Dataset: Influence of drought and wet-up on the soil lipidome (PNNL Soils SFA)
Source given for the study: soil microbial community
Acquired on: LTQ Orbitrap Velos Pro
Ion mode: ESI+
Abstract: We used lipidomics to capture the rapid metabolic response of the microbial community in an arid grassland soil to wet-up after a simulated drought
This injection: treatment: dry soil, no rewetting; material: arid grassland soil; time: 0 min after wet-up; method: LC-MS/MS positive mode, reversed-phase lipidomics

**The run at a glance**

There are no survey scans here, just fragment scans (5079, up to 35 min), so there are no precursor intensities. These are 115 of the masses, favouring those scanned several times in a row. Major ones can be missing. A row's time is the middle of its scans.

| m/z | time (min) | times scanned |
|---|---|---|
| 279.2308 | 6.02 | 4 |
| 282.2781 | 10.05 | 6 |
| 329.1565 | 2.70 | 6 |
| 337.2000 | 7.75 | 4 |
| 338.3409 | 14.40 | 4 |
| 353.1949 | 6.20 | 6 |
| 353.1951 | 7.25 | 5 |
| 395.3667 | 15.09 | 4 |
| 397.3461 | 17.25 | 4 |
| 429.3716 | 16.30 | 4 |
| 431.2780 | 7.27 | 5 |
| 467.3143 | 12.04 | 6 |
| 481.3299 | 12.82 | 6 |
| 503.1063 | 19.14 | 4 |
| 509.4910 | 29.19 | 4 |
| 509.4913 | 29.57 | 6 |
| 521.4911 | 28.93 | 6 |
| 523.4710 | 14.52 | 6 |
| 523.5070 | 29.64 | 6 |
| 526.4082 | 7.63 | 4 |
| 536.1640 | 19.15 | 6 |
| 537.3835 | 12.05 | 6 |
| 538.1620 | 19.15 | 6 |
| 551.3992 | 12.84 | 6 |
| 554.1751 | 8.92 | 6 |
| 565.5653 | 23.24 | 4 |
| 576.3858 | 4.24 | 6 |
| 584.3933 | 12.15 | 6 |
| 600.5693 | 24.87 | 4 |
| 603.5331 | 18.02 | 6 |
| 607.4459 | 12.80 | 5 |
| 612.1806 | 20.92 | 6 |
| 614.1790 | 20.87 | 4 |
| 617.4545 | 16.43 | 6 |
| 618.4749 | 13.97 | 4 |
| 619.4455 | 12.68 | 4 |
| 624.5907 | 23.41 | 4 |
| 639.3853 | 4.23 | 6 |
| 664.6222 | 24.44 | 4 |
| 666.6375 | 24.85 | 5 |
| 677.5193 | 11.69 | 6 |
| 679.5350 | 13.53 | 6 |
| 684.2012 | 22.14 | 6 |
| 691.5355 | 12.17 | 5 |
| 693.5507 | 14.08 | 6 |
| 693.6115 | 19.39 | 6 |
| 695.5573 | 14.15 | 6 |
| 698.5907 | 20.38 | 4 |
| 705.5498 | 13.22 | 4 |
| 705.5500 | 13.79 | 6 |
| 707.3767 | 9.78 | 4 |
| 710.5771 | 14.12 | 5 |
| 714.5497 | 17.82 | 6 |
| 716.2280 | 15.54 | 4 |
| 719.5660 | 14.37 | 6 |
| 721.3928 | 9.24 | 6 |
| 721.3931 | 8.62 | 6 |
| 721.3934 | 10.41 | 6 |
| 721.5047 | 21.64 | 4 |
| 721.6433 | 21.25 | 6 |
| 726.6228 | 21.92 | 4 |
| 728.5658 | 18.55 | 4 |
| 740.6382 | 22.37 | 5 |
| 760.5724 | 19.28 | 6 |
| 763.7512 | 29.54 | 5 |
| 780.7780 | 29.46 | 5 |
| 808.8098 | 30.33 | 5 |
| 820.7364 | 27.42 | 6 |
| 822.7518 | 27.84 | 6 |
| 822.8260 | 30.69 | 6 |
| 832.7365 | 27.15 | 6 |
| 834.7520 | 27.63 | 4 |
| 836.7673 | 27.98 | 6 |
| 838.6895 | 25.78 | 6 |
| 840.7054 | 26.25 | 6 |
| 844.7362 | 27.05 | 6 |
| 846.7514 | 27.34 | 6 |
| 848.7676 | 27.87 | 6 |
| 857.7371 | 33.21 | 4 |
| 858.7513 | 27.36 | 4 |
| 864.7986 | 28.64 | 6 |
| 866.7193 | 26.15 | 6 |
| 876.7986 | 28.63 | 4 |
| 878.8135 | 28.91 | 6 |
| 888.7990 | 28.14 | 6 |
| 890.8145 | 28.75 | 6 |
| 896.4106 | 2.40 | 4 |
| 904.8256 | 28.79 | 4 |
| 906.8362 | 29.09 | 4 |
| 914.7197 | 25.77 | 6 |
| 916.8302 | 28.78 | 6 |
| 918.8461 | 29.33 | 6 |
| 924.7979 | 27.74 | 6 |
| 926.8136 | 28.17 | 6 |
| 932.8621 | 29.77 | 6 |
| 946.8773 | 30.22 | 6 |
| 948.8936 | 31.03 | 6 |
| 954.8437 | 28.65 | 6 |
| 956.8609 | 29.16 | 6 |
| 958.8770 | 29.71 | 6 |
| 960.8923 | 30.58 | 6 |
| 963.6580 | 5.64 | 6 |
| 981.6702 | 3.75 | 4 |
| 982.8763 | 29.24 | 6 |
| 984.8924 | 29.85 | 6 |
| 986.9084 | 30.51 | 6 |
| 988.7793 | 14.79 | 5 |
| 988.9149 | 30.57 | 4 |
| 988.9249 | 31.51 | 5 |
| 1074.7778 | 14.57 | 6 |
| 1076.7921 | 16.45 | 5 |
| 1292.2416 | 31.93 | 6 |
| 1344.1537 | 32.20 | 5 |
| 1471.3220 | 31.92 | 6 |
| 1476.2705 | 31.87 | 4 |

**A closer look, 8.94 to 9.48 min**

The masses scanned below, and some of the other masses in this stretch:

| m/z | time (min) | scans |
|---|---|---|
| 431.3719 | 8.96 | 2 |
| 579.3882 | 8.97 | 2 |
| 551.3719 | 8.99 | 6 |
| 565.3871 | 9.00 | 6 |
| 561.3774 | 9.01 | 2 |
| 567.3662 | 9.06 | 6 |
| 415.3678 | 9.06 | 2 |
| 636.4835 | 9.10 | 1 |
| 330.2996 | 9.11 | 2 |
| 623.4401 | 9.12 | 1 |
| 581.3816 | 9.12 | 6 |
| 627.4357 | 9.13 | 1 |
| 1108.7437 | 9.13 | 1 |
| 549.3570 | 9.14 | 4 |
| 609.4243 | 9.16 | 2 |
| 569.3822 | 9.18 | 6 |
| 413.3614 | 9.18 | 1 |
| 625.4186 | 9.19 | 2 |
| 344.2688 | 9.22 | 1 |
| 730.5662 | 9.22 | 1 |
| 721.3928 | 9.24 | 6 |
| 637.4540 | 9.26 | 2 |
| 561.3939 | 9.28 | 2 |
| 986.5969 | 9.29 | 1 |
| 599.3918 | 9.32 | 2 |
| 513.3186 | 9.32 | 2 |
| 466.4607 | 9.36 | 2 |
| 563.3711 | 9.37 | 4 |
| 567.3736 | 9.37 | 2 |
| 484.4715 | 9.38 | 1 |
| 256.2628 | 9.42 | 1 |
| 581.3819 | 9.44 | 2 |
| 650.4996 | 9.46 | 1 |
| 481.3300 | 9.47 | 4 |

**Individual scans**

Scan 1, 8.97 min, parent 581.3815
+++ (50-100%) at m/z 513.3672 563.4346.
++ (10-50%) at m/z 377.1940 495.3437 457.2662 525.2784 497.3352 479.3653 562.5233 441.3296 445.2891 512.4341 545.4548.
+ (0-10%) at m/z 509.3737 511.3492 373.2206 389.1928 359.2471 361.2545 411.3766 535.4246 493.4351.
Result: Ion formula probably C36H53O6+. A better scan would help confirm this. Much of the strong signal is not assigned to this ion.

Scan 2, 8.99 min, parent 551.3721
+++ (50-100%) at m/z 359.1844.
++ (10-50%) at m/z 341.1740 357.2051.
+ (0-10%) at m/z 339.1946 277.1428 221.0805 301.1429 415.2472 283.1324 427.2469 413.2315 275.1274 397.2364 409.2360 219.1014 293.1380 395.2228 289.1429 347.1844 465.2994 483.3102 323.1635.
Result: C35H51O5+; most likely C35H50O5 as [M+H]+. No structure assigned. Confidence 0.75.
Annotated peaks:
  427.2469 C26H35O5+ (loss of C9H16)
  415.2472 C25H35O5+ (loss of C10H16)
  413.2315 C25H33O5+ (loss of C10H18)
  359.1844 C21H27O5+ (loss of C14H24)
  357.2051 C22H29O4+ (loss of C13H22O)
  341.1740 C21H25O4+
  339.1946 C22H27O3+
  301.1429 C18H21O4+
  283.1324 C18H19O3+
  277.1428 C16H21O4+
  275.1274 C16H19O4+
  221.0805 C12H13O4+

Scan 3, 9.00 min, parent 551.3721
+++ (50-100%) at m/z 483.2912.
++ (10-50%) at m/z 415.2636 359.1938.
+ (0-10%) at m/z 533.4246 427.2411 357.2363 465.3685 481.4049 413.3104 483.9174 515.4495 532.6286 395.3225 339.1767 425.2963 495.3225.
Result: Ion formula probably C35H51O5+. A better scan would help confirm this. Much of the strong signal is not assigned to this ion.

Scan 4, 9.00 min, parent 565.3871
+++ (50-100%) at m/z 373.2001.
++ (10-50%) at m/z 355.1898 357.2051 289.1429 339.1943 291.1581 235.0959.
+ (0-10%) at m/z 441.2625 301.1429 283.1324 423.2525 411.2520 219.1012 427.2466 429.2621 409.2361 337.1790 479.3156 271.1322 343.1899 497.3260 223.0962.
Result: Ion formula probably C36H53O5+. Confidence 0.88.
Annotated peaks:
  441.2625 C27H37O5+ (loss of C9H16)
  429.2621 C26H37O5+ (loss of C10H16)
  427.2466 C26H35O5+ (loss of C10H18)
  423.2525 C27H35O4+ (loss of C9H18O)
  411.2520 C26H35O4+ (loss of C10H18O)
  409.2361 C26H33O4+ (loss of C10H20O)
  373.2001 C22H29O5+ (loss of C14H24)
  357.2051 C22H29O4+
  355.1898 C22H27O4+
  339.1943 C22H27O3+
  301.1429 C18H21O4+
  291.1581 C17H23O4+
  289.1429 C17H21O4+
  283.1324 C18H19O3+
  235.0959 C13H15O4+
  219.1012 C13H15O3+

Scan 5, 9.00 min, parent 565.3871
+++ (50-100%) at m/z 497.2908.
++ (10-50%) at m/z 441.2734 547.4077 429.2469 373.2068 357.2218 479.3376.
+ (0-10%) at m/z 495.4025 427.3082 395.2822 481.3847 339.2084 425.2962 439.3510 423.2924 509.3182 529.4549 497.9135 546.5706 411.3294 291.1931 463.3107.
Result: Ion formula probably C36H53O5+. A better scan would help confirm this. Much of the strong signal is not assigned to this ion.

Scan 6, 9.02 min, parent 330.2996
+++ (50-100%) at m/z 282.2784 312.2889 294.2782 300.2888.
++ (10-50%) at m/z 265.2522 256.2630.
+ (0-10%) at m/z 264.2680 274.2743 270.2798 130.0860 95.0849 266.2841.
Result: C19H40NO3+; most likely C19H39NO3 as [M+H]+. No structure assigned. Confidence 0.87.
Annotated peaks:
  312.2889 C19H38NO2+ (loss of H2O)
  300.2888 C18H38NO2+ (loss of CH2O)
  294.2782 C19H36NO+ (loss of 2 H2O)
  282.2784 C18H36NO+ (loss of CH4O2)
  274.2743 C16H36NO2+ (loss of C3H4O)
  266.2841 C18H36N+ (loss of CH2O2 + H2O)
  265.2522 C18H33O+
  264.2680 C18H34N+
  256.2630 C16H34NO+ (loss of C3H6O2)
  130.0860 C6H12NO2+
  95.0849 C7H11+

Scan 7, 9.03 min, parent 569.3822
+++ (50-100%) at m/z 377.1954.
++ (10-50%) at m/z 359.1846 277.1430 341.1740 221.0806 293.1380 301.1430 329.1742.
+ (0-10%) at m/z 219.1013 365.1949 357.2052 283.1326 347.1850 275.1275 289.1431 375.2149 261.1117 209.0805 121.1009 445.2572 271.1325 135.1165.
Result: C35H53O6+; most likely C35H52O6 as [M+H]+. No structure assigned. Confidence 0.97.
Annotated peaks:
  445.2572 C26H37O6+ (loss of C9H16)
  377.1954 C21H29O6+ (loss of C14H24)
  375.2149 C22H31O5+ (loss of C13H22O)
  365.1949 C20H29O6+
  359.1846 C21H27O5+
  357.2052 C22H29O4+
  347.1850 C20H27O5+
  341.1740 C21H25O4+
  329.1742 C20H25O4+
  301.1430 C18H21O4+
  293.1380 C16H21O5+
  289.1431 C17H21O4+
  283.1326 C18H19O3+
  277.1430 C16H21O4+
  275.1275 C16H19O4+
  271.1325 C17H19O3+
  261.1117 C15H17O4+
  221.0806 C12H13O4+
  219.1013 C13H15O3+
  209.0805 C11H13O4+
  135.1165 C10H15+
  121.1009 C9H13+

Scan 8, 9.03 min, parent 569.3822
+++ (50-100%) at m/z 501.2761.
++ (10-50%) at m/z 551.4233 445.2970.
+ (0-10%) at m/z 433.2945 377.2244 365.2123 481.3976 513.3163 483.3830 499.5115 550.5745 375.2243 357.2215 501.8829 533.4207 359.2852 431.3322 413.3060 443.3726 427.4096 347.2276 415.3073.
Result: Ion formula C35H53O6+; adduct and structure open. A better scan would help confirm this. Much of the strong signal is not assigned to this ion.

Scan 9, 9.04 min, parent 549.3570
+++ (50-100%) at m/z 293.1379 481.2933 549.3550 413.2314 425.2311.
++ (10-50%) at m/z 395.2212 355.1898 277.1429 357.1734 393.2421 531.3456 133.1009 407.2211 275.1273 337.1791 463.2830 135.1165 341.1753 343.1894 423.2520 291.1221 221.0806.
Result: Ion formula probably C36H45N4O+. A better scan would help confirm this. Confidence 0.76.
Annotated peaks:
  549.3550 precursor
  531.3456 C36H43N4+ (loss of H2O)
  481.2933 C31H37N4O+ (loss of C5H8)
  463.2830 C31H35N4+ (loss of C5H10O)
  425.2311 C27H29N4O+ (loss of C9H16)
  423.2520 C28H31N4+ (loss of C8H14O)
  413.2314 C26H29N4O+ (loss of C10H16)
  407.2211 C27H27N4+ (loss of C9H18O)
  395.2212 C26H27N4+ (loss of C10H18O)
  355.1898 C23H23N4+ (loss of C13H22O)
  341.1753 C22H21N4+
  293.1379 C17H17N4O+
  275.1273 C17H15N4+
  221.0806 C13H9N4+
  135.1165 C10H15+
  133.1009 C10H13+

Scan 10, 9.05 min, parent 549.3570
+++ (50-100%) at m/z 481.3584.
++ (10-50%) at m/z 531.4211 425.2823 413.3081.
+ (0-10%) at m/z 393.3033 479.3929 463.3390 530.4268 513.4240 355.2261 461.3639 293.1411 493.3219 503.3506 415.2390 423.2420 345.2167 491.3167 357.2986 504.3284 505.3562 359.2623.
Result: Ion formula probably C36H45N4O+. A better scan would help confirm this. Confidence 0.76.
Annotated peaks:
  481.3584 C34H45N2+ (loss of C2N2O)
  425.2823 C31H37O+ (loss of C5H8N4)
  413.3081 C30H39N+•

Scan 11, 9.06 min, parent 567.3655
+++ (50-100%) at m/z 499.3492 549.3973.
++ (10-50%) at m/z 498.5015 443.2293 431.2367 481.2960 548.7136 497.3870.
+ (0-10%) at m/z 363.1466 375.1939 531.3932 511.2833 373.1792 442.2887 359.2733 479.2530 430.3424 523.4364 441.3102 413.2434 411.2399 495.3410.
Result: Ion formula probably C35H51O6+. A better scan would help confirm this. Much of the strong signal is not assigned to this ion.

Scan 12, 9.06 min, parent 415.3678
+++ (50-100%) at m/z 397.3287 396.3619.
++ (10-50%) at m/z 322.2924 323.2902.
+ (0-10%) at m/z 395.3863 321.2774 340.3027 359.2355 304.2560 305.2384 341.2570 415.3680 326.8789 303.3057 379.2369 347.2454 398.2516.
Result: Ion formula probably C25H49O4+. What was isolated is the M+2 isotope of that ion.

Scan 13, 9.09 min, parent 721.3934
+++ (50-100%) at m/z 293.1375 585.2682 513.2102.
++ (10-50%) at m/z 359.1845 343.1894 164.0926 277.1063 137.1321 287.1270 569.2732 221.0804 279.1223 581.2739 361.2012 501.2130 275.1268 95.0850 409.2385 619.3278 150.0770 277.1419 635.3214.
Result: By mass alone: 164.0926 C7H10N5+, 150.0770 C6H8N5+, 137.1321 C10H17+, 95.0850 C7H11+.

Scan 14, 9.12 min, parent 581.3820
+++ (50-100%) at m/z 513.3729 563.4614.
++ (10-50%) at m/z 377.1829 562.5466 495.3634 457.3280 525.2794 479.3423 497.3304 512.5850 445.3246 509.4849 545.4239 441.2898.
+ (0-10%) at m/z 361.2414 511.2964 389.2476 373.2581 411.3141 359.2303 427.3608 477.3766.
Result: Ion formula probably C36H53O6+. A better scan would help confirm this. Much of the strong signal is not assigned to this ion.

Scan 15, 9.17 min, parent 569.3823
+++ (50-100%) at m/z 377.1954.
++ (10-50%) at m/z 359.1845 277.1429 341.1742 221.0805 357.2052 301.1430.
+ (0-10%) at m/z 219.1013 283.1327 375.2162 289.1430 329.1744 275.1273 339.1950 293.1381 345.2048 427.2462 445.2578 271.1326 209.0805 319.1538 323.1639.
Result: C35H53O6+; most likely C35H52O6 as [M+H]+. No structure assigned. Confidence 0.97.
Annotated peaks:
  445.2578 C26H37O6+ (loss of C9H16)
  427.2462 C26H35O5+ (loss of C9H18O)
  377.1954 C21H29O6+ (loss of C14H24)
  375.2162 C22H31O5+ (loss of C13H22O)
  359.1845 C21H27O5+
  357.2052 C22H29O4+
  345.2048 C21H29O4+
  341.1742 C21H25O4+
  339.1950 C22H27O3+
  329.1744 C20H25O4+
  323.1639 C21H23O3+
  319.1538 C18H23O5+
  301.1430 C18H21O4+
  293.1381 C16H21O5+
  289.1430 C17H21O4+
  283.1327 C18H19O3+
  277.1429 C16H21O4+
  275.1273 C16H19O4+
  271.1326 C17H19O3+
  221.0805 C12H13O4+
  219.1013 C13H15O3+
  209.0805 C11H13O4+

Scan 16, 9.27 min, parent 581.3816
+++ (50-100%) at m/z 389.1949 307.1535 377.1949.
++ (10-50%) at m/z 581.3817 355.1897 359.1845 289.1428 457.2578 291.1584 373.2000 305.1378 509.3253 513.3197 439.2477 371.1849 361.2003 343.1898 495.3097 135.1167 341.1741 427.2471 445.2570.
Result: Ion formula probably C36H53O6+. Confidence 0.88.
Annotated peaks:
  581.3817 precursor
  513.3197 C31H45O6+ (loss of C5H8)
  509.3253 C32H45O5+ (loss of C4H8O)
  495.3097 C31H43O5+ (loss of C5H10O)
  457.2578 C27H37O6+ (loss of C9H16)
  445.2570 C26H37O6+ (loss of C10H16)
  439.2477 C27H35O5+ (loss of C9H18O)
  427.2471 C26H35O5+ (loss of C10H18O)
  389.1949 C22H29O6+ (loss of C14H24)
  377.1949 C21H29O6+
  373.2000 C22H29O5+
  371.1849 C22H27O5+
  361.2003 C21H29O5+
  359.1845 C21H27O5+
  355.1897 C22H27O4+
  343.1898 C21H27O4+
  341.1741 C21H25O4+
  307.1535 C17H23O5+
  305.1378 C17H21O5+
  291.1584 C17H23O4+
  289.1428 C17H21O4+
  135.1167 C10H15+

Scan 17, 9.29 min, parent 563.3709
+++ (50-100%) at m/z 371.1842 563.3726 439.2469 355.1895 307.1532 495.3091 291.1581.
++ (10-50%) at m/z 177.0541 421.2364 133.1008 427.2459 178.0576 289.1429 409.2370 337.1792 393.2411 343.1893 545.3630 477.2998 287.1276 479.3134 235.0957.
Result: Ion formula probably C36H51O5+. Confidence 0.53.
Annotated peaks:
  563.3726 precursor
  545.3630 C36H49O4+ (loss of H2O)
  495.3091 C31H43O5+ (loss of C5H8)
  479.3134 C31H43O4+ (loss of C5H8O)
  477.2998 C31H41O4+ (loss of C5H10O)
  439.2469 C27H35O5+ (loss of C9H16)
  427.2459 C26H35O5+ (loss of C10H16)
  421.2364 C27H33O4+ (loss of C9H18O)
  409.2370 C26H33O4+ (loss of C10H18O)
  393.2411 C26H33O3+ (loss of C10H18O2)
  371.1842 C22H27O5+ (loss of C14H24)
  355.1895 C22H27O4+
  343.1893 C21H27O4+
  337.1792 C22H25O3+
  307.1532 C17H23O5+
  291.1581 C17H23O4+
  289.1429 C17H21O4+
  287.1276 C17H19O4+
  235.0957 C13H15O4+
  177.0541 C10H9O3+
  133.1008 C10H13+

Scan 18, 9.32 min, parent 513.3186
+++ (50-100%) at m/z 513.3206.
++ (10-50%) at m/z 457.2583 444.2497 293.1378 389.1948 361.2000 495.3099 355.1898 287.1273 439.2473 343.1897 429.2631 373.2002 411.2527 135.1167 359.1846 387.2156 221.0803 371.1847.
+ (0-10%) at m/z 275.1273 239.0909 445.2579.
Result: Ion formula C31H45O6+; adduct and structure open. Confidence 0.99.
Annotated peaks:
  513.3206 precursor
  495.3099 C31H43O5+ (loss of H2O)
  457.2583 C27H37O6+ (loss of C4H8)
  445.2579 C26H37O6+ (loss of C5H8)
  444.2497 C26H36O6+•
  439.2473 C27H35O5+ (loss of C4H10O)
  429.2631 C26H37O5+ (loss of C5H8O)
  411.2527 C26H35O4+ (loss of C5H10O2)
  389.1948 C22H29O6+ (loss of C9H16)
  387.2156 C23H31O5+ (loss of C8H14O)
  373.2002 C22H29O5+ (loss of C9H16O)
  371.1847 C22H27O5+ (loss of C9H18O)
  361.2000 C21H29O5+ (loss of C10H16O)
  359.1846 C21H27O5+ (loss of C10H18O)
  355.1898 C22H27O4+ (loss of C9H18O2)
  343.1897 C21H27O4+ (loss of C10H18O2)
  293.1378 C16H21O5+
  287.1273 C17H19O4+
  275.1273 C16H19O4+
  239.0909 C12H15O5+
  221.0803 C12H13O4+
  135.1167 C10H15+

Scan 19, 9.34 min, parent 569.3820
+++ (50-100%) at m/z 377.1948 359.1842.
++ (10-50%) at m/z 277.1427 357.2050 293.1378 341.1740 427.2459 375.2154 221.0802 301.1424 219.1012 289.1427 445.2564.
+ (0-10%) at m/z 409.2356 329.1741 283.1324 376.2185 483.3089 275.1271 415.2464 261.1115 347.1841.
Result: C35H53O6+; most likely C35H52O6 as [M+H]+. No structure assigned. Confidence 0.96.
Annotated peaks:
  483.3089 C30H43O5+ (loss of C5H10O)
  445.2564 C26H37O6+ (loss of C9H16)
  427.2459 C26H35O5+ (loss of C9H18O)
  415.2464 C25H35O5+ (loss of C10H18O)
  409.2356 C26H33O4+ (loss of C9H20O2)
  377.1948 C21H29O6+ (loss of C14H24)
  375.2154 C22H31O5+ (loss of C13H22O)
  359.1842 C21H27O5+
  357.2050 C22H29O4+
  347.1841 C20H27O5+
  341.1740 C21H25O4+
  329.1741 C20H25O4+
  301.1424 C18H21O4+
  293.1378 C16H21O5+
  289.1427 C17H21O4+
  283.1324 C18H19O3+
  277.1427 C16H21O4+
  275.1271 C16H19O4+
  261.1115 C15H17O4+
  221.0802 C12H13O4+
  219.1012 C13H15O3+

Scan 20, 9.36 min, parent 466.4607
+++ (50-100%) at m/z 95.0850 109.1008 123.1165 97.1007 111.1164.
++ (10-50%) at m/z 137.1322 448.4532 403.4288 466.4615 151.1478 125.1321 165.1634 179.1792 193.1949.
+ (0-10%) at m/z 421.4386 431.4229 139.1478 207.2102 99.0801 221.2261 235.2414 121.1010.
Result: Ion formula probably C30H60NO2+. Confidence 0.76.
Annotated peaks:
  466.4615 precursor
  431.4229 C30H55O+ (loss of H2O + NH3)
  421.4386 C29H57O+ (loss of CH3NO)
  403.4288 C29H55+ (loss of CH5NO2)
  235.2414 C17H31+
  221.2261 C16H29+
  207.2102 C15H27+
  193.1949 C14H25+
  179.1792 C13H23+
  165.1634 C12H21+
  151.1478 C11H19+
  139.1478 C10H19+
  137.1322 C10H17+
  125.1321 C9H17+
  123.1165 C9H15+
  121.1010 C9H13+
  111.1164 C8H15+
  109.1008 C8H13+
  99.0801 C6H11O+
  97.1007 C7H13+
  95.0850 C7H11+

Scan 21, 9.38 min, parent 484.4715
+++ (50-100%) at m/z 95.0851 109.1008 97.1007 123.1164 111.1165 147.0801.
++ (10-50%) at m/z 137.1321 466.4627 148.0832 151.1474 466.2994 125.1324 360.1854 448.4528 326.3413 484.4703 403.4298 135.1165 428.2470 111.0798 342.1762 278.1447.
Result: Ion formula probably C30H62NO3+. This ion alone may not settle the call. Confidence 0.78.
Annotated peaks:
  484.4703 precursor
  403.4298 C29H55+
  326.3413 C21H44NO+ (loss of C9H18O2)
  151.1474 C11H19+
  137.1321 C10H17+
  135.1165 C10H15+
  125.1324 C9H17+
  123.1164 C9H15+
  111.1165 C8H15+
  111.0798 C7H11O+
  109.1008 C8H13+
  97.1007 C7H13+
  95.0851 C7H11+

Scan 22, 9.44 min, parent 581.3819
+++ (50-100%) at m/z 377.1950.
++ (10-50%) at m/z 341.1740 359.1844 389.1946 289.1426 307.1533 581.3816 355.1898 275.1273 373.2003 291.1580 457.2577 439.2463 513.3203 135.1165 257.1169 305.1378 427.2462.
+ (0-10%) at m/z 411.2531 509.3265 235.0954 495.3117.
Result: Ion formula probably C36H53O6+. Confidence 0.88.
Annotated peaks:
  581.3816 precursor
  513.3203 C31H45O6+ (loss of C5H8)
  509.3265 C32H45O5+ (loss of C4H8O)
  457.2577 C27H37O6+ (loss of C9H16)
  439.2463 C27H35O5+ (loss of C9H18O)
  427.2462 C26H35O5+ (loss of C10H18O)
  411.2531 C26H35O4+ (loss of C10H18O2)
  389.1946 C22H29O6+ (loss of C14H24)
  377.1950 C21H29O6+
  373.2003 C22H29O5+
  359.1844 C21H27O5+
  355.1898 C22H27O4+
  341.1740 C21H25O4+
  307.1533 C17H23O5+
  305.1378 C17H21O5+
  291.1580 C17H23O4+
  289.1426 C17H21O4+
  275.1273 C16H19O4+
  257.1169 C16H17O3+
  235.0954 C13H15O4+
  135.1165 C10H15+

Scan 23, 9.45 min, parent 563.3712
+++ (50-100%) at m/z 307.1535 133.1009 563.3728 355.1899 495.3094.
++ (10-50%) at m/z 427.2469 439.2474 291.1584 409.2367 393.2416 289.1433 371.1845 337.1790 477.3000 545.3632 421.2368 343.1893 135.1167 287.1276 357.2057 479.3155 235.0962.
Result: Ion formula probably C36H51O5+. Confidence 0.53.
Annotated peaks:
  563.3728 precursor
  545.3632 C36H49O4+ (loss of H2O)
  495.3094 C31H43O5+ (loss of C5H8)
  479.3155 C31H43O4+ (loss of C5H8O)
  477.3000 C31H41O4+ (loss of C5H10O)
  439.2474 C27H35O5+ (loss of C9H16)
  427.2469 C26H35O5+ (loss of C10H16)
  421.2368 C27H33O4+ (loss of C9H18O)
  409.2367 C26H33O4+ (loss of C10H18O)
  393.2416 C26H33O3+ (loss of C10H18O2)
  371.1845 C22H27O5+ (loss of C14H24)
  357.2057 C22H29O4+
  355.1899 C22H27O4+
  343.1893 C21H27O4+
  337.1790 C22H25O3+
  307.1535 C17H23O5+
  291.1584 C17H23O4+
  289.1433 C17H21O4+
  287.1276 C17H19O4+
  235.0962 C13H15O4+
  135.1167 C10H15+
  133.1009 C10H13+

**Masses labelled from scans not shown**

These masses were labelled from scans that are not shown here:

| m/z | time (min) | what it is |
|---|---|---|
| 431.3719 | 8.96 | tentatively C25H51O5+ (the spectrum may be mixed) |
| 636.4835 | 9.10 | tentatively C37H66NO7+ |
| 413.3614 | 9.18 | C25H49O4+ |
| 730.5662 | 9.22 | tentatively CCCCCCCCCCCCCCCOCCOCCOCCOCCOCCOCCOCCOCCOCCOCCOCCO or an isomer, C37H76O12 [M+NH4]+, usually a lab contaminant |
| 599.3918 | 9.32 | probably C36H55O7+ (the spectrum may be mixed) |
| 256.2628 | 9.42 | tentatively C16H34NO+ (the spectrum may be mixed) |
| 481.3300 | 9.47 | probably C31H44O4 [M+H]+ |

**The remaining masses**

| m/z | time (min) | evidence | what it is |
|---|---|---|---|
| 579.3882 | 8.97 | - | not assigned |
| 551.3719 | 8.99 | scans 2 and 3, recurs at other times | probably C35H50O5 [M+H]+ (perhaps background, or a peak's tail) |
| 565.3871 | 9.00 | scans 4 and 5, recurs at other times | tentatively C36H53O5+ (perhaps background, or a peak's tail) |
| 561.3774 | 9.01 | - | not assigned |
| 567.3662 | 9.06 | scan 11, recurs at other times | tentatively C35H51O6+ (the spectrum may be mixed) (perhaps background, or a peak's tail) |
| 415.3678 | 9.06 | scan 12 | perhaps an isotope peak of C25H49O4+ |
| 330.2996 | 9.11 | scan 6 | probably C19H39NO3 [M+H]+ |
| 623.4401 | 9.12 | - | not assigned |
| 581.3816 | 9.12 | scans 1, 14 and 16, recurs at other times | tentatively C36H53O6+ (the spectrum may be mixed) (perhaps background, or a peak's tail) |
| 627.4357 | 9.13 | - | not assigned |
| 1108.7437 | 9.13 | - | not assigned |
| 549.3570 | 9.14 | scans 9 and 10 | tentatively C36H45N4O+ |
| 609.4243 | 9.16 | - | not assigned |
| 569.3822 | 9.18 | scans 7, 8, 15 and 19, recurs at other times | probably C35H52O6 [M+H]+ (perhaps background, or a peak's tail) |
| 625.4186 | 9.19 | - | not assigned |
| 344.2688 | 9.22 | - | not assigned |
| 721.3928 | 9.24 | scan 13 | not assigned |
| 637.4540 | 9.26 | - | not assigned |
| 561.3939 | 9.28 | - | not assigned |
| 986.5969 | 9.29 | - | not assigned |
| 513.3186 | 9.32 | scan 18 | C31H45O6+ |
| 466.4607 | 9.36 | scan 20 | tentatively C30H60NO2+ |
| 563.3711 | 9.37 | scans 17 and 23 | tentatively C36H51O5+ |
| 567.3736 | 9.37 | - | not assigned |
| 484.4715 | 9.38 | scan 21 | tentatively C30H62NO3+ |
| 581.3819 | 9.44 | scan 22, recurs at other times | tentatively C36H53O6+ (perhaps background, or a peak's tail) |
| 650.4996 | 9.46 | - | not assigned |